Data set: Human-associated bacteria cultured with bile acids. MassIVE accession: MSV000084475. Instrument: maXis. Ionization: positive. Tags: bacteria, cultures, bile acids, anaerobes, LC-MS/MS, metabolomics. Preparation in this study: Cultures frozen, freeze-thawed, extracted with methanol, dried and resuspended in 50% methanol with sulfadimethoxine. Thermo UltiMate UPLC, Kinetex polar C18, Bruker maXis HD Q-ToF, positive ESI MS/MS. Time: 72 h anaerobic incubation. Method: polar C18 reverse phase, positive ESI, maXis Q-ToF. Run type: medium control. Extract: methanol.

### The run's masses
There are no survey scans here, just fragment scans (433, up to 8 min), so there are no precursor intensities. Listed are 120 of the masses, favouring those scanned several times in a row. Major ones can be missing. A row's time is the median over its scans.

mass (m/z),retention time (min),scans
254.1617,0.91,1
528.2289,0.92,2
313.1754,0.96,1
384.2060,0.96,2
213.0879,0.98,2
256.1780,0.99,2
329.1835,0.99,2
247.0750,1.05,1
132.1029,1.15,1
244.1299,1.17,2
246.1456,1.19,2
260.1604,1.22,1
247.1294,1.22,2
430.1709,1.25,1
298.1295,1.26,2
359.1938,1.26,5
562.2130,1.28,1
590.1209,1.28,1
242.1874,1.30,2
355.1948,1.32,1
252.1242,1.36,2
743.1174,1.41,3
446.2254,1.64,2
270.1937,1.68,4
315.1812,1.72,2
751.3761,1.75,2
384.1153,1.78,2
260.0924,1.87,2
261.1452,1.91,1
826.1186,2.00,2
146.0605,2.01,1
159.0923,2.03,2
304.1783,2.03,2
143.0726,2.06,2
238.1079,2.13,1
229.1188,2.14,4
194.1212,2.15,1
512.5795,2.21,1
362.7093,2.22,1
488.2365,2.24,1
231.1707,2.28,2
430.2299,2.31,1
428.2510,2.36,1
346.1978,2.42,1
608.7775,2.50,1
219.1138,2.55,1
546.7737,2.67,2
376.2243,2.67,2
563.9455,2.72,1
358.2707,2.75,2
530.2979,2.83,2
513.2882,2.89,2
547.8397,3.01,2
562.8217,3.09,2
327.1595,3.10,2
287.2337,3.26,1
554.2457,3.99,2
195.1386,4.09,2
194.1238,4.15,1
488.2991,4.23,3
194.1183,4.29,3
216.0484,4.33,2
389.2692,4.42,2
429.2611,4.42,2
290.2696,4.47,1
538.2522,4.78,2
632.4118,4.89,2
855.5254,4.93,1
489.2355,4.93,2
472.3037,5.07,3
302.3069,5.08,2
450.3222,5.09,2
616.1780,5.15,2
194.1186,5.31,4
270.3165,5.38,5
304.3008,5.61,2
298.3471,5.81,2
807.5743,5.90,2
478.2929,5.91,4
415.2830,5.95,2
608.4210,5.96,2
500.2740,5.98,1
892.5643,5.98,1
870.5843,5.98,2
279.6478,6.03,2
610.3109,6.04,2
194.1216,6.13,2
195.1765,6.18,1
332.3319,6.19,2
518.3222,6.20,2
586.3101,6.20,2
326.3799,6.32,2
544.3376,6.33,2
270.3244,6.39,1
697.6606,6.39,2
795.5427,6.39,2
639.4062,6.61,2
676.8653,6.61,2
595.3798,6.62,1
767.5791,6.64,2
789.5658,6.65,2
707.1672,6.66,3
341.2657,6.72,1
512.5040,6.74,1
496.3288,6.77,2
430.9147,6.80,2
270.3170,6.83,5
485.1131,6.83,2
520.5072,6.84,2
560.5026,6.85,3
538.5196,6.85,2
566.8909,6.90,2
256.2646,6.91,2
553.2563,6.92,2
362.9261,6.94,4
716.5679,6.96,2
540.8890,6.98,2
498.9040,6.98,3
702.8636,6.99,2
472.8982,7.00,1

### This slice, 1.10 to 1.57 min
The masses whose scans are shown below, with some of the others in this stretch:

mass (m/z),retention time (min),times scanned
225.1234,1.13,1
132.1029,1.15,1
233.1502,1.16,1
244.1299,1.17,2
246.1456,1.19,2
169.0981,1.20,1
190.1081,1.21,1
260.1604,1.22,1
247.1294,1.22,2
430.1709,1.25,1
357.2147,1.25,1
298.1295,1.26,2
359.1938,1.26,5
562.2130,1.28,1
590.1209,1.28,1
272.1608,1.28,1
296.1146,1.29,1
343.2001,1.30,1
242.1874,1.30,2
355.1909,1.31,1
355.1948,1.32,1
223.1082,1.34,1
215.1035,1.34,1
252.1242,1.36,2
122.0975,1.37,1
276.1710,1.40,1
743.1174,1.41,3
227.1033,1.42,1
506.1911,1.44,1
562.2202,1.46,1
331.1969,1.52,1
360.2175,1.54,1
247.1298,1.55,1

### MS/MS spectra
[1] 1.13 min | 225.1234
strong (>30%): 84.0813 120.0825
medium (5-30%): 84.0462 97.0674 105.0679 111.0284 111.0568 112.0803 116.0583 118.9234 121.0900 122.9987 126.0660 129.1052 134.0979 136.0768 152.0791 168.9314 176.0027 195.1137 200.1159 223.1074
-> Best ion formula, uncertain: C11H17N2O3+.
Peak assignments:
84.0813: C5H10N+
111.0568: C5H7N2O+
120.0825: C8H10N+
121.0900: C8H11N+•
134.0979: C9H12N+
136.0768: C8H10NO+
195.1137: C10H15N2O2+

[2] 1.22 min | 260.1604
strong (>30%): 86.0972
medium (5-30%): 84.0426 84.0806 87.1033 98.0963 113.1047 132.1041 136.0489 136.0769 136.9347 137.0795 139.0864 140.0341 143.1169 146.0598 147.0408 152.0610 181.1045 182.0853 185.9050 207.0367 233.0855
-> Ion C11H22N3O4+, likely [M+H]+ of C11H21N3O4; structure open.
Candidates for C11H21N3O4 [M+H]+, with the chance of each:
Gly-Ile-Ala, CCC(C)C(NC(=O)CN)C(=O)NC(C)C(=O)O (39%)
Gly-Leu-Ala, CC(C)CC(NC(=O)CN)C(=O)NC(C)C(=O)O (9%)
Ala-Gly-Ile, CCC(C)C(NC(=O)CNC(=O)C(C)N)C(=O)O (9%)
leucyl-glutamine, CC(C)CC(N)C(=O)NC(CCC(N)=O)C(=O)O (3%)
other (40%)
Peak assignments:
84.0806: C5H10N+
86.0972: C5H12N+
98.0963: C6H12N+
136.0769: C8H10NO+
147.0408: C4H7N2O4+

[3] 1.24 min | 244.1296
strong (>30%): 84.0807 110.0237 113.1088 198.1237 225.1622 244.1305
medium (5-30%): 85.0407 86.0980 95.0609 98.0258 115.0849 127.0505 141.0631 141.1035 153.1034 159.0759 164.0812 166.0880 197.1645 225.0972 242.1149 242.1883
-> Composition C10H18N3O4+; not identified further. This scan alone may not settle the call.

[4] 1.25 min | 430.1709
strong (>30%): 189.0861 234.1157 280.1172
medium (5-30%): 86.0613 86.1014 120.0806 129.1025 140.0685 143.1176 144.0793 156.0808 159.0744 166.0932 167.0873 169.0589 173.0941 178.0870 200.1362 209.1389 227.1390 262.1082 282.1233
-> Ion C19H28NO10+, likely [M+H]+ of C19H27NO10; structure open. This scan alone may not settle the call.
Peak assignments:
86.0613: C4H8NO+
120.0806: C8H10N+
156.0808: C11H10N+
167.0873: C13H11+
178.0870: C10H12NO2+
209.1389: C9H21O5+
262.1082: C14H16NO4+

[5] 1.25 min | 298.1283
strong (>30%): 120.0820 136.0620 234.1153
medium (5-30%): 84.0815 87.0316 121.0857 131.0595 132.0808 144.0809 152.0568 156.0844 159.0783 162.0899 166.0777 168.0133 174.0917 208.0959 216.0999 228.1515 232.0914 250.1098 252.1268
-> Ion C14H20NO6+, likely [M+H]+ of C14H19NO6; structure open. This scan alone may not settle the call.
Candidates for C14H19NO6 [M+H]+, with the chance of each:
O=C(O)C(Cc1ccccc1)NCC(=O)C(O)C(O)CO (16%)
O=C(O)C(Cc1ccccc1)NCC1(O)OCC(O)C1O (12%)
other (72%)
Peak assignments:
84.0815: C5H10N+
120.0820: C8H10N+
132.0808: C9H10N+
136.0620: C4H10NO4+
144.0809: C10H10N+
152.0568: C4H10NO5+
174.0917: C11H12NO+
234.1153: C13H16NO3+
250.1098: C13H16NO4+

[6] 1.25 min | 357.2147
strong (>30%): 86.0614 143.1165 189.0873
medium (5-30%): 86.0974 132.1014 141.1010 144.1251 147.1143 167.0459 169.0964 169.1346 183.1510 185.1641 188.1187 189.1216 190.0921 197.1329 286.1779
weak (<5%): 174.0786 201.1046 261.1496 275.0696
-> Best ion formula, uncertain: C16H29N4O5+. This scan alone may not settle the call.
Candidates for C16H28N4O5 [M+H]+, with the chance of each:
Leu-Pro-Gln, CC(C)CC(N)C(=O)N1CCCC1C(=O)NC(CCC(N)=O)C(=O)O (10%)
Ile-Pro-Gln, CCC(C)C(N)C(=O)N1CCCC1C(=O)NC(CCC(N)=O)C(=O)O (8%)
other (82%)
Peak assignments:
86.0614: C4H8NO+
86.0974: C5H12N+
147.1143: C6H15N2O2+
167.0459: C7H7N2O3+
169.1346: C9H17N2O+
183.1510: C10H19N2O+
188.1187: C11H14N3+
189.0873: C7H13N2O4+
286.1779: C13H24N3O4+

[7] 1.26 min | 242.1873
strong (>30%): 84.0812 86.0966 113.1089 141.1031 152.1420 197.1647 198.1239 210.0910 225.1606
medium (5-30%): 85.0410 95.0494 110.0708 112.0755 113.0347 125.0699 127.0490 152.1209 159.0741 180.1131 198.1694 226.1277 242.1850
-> Best ion formula, uncertain: C12H24N3O2+. This scan alone may not settle the call.
Candidates for C12H23N3O2 [M+H]+, with the chance of each:
3-(4-aminobutyl)-6-(2-methylpropyl)piperazine-2,5-dione, CC(C)CC1NC(=O)C(CCCCN)NC1=O (12%)
other (88%)
Peak assignments:
84.0812: C5H10N+
85.0410: C3H5N2O+
86.0966: C5H12N+
95.0494: C6H7O+
112.0755: C6H10NO+
113.0347: C4H5N2O2+
113.1089: C6H13N2+
141.1031: C7H13N2O+
198.1239: C9H16N3O2+
225.1606: C12H21N2O2+
242.1850: precursor

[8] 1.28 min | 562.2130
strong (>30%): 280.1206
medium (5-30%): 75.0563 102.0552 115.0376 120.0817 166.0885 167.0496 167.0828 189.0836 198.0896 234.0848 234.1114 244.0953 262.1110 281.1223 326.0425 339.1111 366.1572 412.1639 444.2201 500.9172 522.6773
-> Best ion formula, uncertain: C24H36NO14+. This scan alone may not settle the call.
Peak assignments:
102.0552: C4H8NO2+
120.0817: C8H10N+
167.0496: C12H7O+
244.0953: C11H16O6+•
280.1206: C14H18NO5+
339.1111: C16H19O8+
366.1572: C18H24NO7+
412.1639: C19H26NO9+

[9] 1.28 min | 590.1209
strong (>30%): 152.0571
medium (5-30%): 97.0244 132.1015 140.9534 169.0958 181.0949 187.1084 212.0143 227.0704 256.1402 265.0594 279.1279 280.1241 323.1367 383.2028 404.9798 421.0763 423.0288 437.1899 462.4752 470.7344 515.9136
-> Best ion formula, uncertain: C19H25N7O13P+. This scan alone may not settle the call.
Candidates for C19H24N7O13P [M+H]+, with the chance of each:
N=c1nc(O)c2ncn(C3OC(COP(=O)(O)OC4C(O)C(CO)OC4n4ccc(O)nc4=O)C(O)C3O)c2[nH]1 (13%)
Nc1nc2c(ncn2C2OC(CO)C(OP(=O)(O)OCC3OC(n4ccc(=O)[nH]c4=O)C(O)C3O)C2O)c(=O)[nH]1 (11%)
Nc1nc2c(ncn2C2OC(COP(=O)(O)OC3C(CO)OC(n4ccc(=O)[nH]c4=O)C3O)C(O)C2O)c(=O)[nH]1 (5%)
Nc1nc2c(ncn2C2OC(CO)C(OP(=O)(O)OC3C(O)C(CO)OC3n3ccc(=O)[nH]c3=O)C2O)c(=O)[nH]1 (3%)
Nc1nc2c(ncn2C2OC(CO)C(O)C2OP(=O)(O)OC2C(O)C(CO)OC2n2ccc(=O)[nH]c2=O)c(=O)[nH]1 (3%)
other (65%)
Peak assignments:
181.0949: C4H13N4O4+

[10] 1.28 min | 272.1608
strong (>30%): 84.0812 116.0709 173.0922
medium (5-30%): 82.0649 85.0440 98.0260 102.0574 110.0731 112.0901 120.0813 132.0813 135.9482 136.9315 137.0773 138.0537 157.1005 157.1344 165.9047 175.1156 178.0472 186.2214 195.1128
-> Best ion formula, uncertain: C12H22N3O4+.
Candidates for C12H21N3O4 [M+H]+, with the chance of each:
Val-Gly-Pro, CC(C)C(N)C(=O)NCC(=O)N1CCCC1C(=O)O (39%)
other (61%)
Peak assignments:
82.0649: C5H8N+
84.0812: C5H10N+
116.0709: C5H10NO2+
120.0813: C8H10N+
132.0813: C9H10N+
157.1344: C8H17N2O+
173.0922: C7H13N2O3+
195.1128: C10H15N2O2+

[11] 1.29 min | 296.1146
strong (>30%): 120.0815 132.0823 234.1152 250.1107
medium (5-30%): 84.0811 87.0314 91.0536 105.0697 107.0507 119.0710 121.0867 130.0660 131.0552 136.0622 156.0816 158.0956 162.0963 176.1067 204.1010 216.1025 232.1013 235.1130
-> Ion C14H18NO6+, likely [M+H]+ of C14H17NO6; structure open.
Candidates for C14H17NO6 [M+H]+, with the chance of each:
2-[[(1R)-1-carboxy-2-phenylethyl]amino]pentanedioic acid, O=C(O)CCC(NC(Cc1ccccc1)C(=O)O)C(=O)O (19%)
other (81%)
Peak assignments:
84.0811: C5H10N+
105.0697: C8H9+
107.0507: C7H7O+
119.0710: C5H11O3+
120.0815: C8H10N+
130.0660: C9H8N+
132.0823: C9H10N+
136.0622: C4H10NO4+
156.0816: C11H10N+
216.1025: C13H14NO2+
234.1152: C13H16NO3+

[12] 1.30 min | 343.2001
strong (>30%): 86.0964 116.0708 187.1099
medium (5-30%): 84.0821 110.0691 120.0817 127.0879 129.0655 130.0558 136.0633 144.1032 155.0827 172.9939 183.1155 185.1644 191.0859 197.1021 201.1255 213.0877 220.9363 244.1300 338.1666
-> Best ion formula, uncertain: C20H27N2O3+. This scan alone may not settle the call.
Peak assignments:
84.0821: C5H10N+
86.0964: C5H12N+
116.0708: C5H10NO2+
120.0817: C8H10N+
127.0879: C6H11N2O+
136.0633: C7H8N2O+•
144.1032: C7H14NO2+
155.0827: C7H11N2O2+
187.1099: C8H15N2O3+
201.1255: C9H17N2O3+

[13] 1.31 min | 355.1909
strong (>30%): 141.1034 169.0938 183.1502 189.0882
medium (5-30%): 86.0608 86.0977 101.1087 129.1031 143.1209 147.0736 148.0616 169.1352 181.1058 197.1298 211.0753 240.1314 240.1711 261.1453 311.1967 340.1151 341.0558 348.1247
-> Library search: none. Formula: undetermined. Fragments with one fitting formula: 169.1352 C9H17N2O+, 141.1034 C7H13N2O+, 101.1087 C5H13N2+, 86.0977 C5H12N+, 86.0608 C4H8NO+.

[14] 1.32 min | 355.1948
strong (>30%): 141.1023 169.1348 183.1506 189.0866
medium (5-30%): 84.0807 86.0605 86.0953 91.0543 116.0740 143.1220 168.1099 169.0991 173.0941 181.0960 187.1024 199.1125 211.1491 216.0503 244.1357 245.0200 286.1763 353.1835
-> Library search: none. Formula: undetermined. Fragments with one fitting formula: 91.0543 C7H7+, 86.0605 C4H8NO+, 84.0807 C5H10N+.

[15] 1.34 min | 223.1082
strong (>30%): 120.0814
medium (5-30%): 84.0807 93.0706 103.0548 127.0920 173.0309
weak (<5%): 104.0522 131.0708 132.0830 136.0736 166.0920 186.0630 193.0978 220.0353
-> Ion C11H15N2O3+, likely [M+H]+ of C11H14N2O3; structure open. Class: Carboxylic acids and derivatives.
Candidates for C11H14N2O3 [M+H]+, with the chance of each:
Glycyl-phenylalanine, NCC(=O)NC(Cc1ccccc1)C(=O)O (14%)
other (86%)
Peak assignments:
84.0807: C5H10N+
93.0706: C7H9+
103.0548: C8H7+
120.0814: C8H10N+
131.0708: C6H11O3+
193.0978: C10H13N2O2+

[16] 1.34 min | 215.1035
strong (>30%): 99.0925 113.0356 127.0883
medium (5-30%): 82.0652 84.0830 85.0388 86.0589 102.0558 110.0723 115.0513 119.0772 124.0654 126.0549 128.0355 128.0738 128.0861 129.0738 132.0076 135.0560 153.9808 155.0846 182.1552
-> Ion C9H15N2O4+, likely [M+H]+ of C9H14N2O4; structure open. This scan alone may not settle the call.
Peak assignments:
82.0652: C5H8N+
99.0925: C5H11N2+
102.0558: C4H8NO2+
113.0356: C4H5N2O2+
115.0513: C4H7N2O2+
126.0549: C6H8NO2+
127.0883: C6H11N2O+
128.0355: C5H6NO3+
135.0560: C7H7N2O+

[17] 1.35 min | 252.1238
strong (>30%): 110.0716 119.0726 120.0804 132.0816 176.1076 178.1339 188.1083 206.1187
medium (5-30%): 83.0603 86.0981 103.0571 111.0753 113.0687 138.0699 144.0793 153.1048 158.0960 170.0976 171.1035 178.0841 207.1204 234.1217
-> Ion C13H18NO4+, likely [M+H]+ of C13H17NO4; structure open.

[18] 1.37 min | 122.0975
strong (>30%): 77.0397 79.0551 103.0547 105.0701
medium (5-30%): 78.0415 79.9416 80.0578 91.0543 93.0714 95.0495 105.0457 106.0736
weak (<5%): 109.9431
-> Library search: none. Formula: undetermined. Precursor loses C2H7N to 77.0397. Fragments with one fitting formula: 105.0701 C8H9+, 93.0714 C7H9+, 91.0543 C7H7+, 79.0551 C6H7+, 77.0397 C6H5+.

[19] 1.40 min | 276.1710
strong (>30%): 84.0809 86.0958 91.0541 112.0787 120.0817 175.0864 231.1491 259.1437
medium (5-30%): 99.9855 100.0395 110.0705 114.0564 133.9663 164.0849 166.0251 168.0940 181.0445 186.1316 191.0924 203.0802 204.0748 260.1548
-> Ion C15H22N3O2+, likely [M+H]+ of C15H21N3O2; structure open.

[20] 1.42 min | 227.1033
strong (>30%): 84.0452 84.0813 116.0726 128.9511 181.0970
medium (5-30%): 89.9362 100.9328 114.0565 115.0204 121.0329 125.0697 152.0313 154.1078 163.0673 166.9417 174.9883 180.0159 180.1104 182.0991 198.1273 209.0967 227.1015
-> Composition C10H15N2O4+; not identified further. Some main peaks are unassigned, so the spectrum may be mixed.

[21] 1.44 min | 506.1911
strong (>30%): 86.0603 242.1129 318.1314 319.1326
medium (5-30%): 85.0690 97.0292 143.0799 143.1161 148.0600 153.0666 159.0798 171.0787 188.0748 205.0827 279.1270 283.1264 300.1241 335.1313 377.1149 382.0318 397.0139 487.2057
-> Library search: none. Formula: undetermined. Fragments with one fitting formula: 97.0292 C5H5O2+, 86.0603 C4H8NO+.

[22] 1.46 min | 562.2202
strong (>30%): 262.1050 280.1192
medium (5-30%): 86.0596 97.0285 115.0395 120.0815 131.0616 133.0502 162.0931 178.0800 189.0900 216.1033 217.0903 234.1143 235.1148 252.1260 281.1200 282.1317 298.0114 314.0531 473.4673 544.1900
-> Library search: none. Formula: undetermined. Fragments with one fitting formula: 120.0815 C8H10N+, 115.0395 C5H7O3+.

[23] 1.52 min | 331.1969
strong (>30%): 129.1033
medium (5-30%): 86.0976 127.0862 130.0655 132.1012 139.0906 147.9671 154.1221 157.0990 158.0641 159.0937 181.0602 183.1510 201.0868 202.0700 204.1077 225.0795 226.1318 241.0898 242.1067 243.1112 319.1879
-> Ion C14H27N4O5+, likely [M+H]+ of C14H26N4O5; structure open. This scan alone may not settle the call.
Peak assignments:
86.0976: C5H12N+
129.1033: C6H13N2O+
130.0655: C9H8N+
157.0990: C7H13N2O2+
159.0937: C10H11N2+
183.1510: C10H19N2O+
202.0700: C6H10N4O4+•
243.1112: C9H15N4O4+

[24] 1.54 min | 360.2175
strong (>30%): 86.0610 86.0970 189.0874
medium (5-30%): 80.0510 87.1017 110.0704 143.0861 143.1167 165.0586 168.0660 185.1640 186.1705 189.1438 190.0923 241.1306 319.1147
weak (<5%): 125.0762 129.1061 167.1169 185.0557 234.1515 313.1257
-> Best ion formula, uncertain: C21H30NO4+. This scan alone may not settle the call. Some main peaks are unassigned, so the spectrum may be mixed.

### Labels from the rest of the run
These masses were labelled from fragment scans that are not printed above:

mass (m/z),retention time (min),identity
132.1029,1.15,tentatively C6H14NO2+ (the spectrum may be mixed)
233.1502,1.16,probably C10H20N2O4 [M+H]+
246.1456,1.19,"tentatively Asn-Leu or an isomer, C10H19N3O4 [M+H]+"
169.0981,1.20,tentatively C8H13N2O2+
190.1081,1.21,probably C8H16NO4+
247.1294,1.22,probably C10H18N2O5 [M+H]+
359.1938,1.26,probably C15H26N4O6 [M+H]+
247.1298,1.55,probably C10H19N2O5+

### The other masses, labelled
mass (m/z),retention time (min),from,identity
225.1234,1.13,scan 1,tentatively C11H17N2O3+
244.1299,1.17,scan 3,probably C10H18N3O4+
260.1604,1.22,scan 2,probably C11H21N3O4 [M+H]+
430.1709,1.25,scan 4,probably C19H27NO10 [M+H]+
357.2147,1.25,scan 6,tentatively C16H29N4O5+
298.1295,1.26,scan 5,probably C14H19NO6 [M+H]+
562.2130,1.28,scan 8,tentatively C24H36NO14+
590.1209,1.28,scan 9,tentatively C19H25N7O13P+
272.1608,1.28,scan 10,tentatively C12H22N3O4+
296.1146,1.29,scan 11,probably C14H17NO6 [M+H]+
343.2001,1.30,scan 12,tentatively C20H27N2O3+
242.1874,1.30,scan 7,tentatively C12H24N3O2+
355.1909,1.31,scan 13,unassigned
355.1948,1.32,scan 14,unassigned
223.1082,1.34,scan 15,probably C11H14N2O3 [M+H]+
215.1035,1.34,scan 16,probably C9H14N2O4 [M+H]+
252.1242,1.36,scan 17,probably C13H17NO4 [M+H]+
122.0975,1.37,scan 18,unassigned
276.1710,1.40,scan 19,probably C15H21N3O2 [M+H]+
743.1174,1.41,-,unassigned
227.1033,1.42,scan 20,probably C10H15N2O4+ (the spectrum may be mixed)
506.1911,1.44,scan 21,unassigned
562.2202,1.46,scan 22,unassigned
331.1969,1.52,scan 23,probably C14H26N4O5 [M+H]+
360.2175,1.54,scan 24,tentatively C21H30NO4+ (the spectrum may be mixed)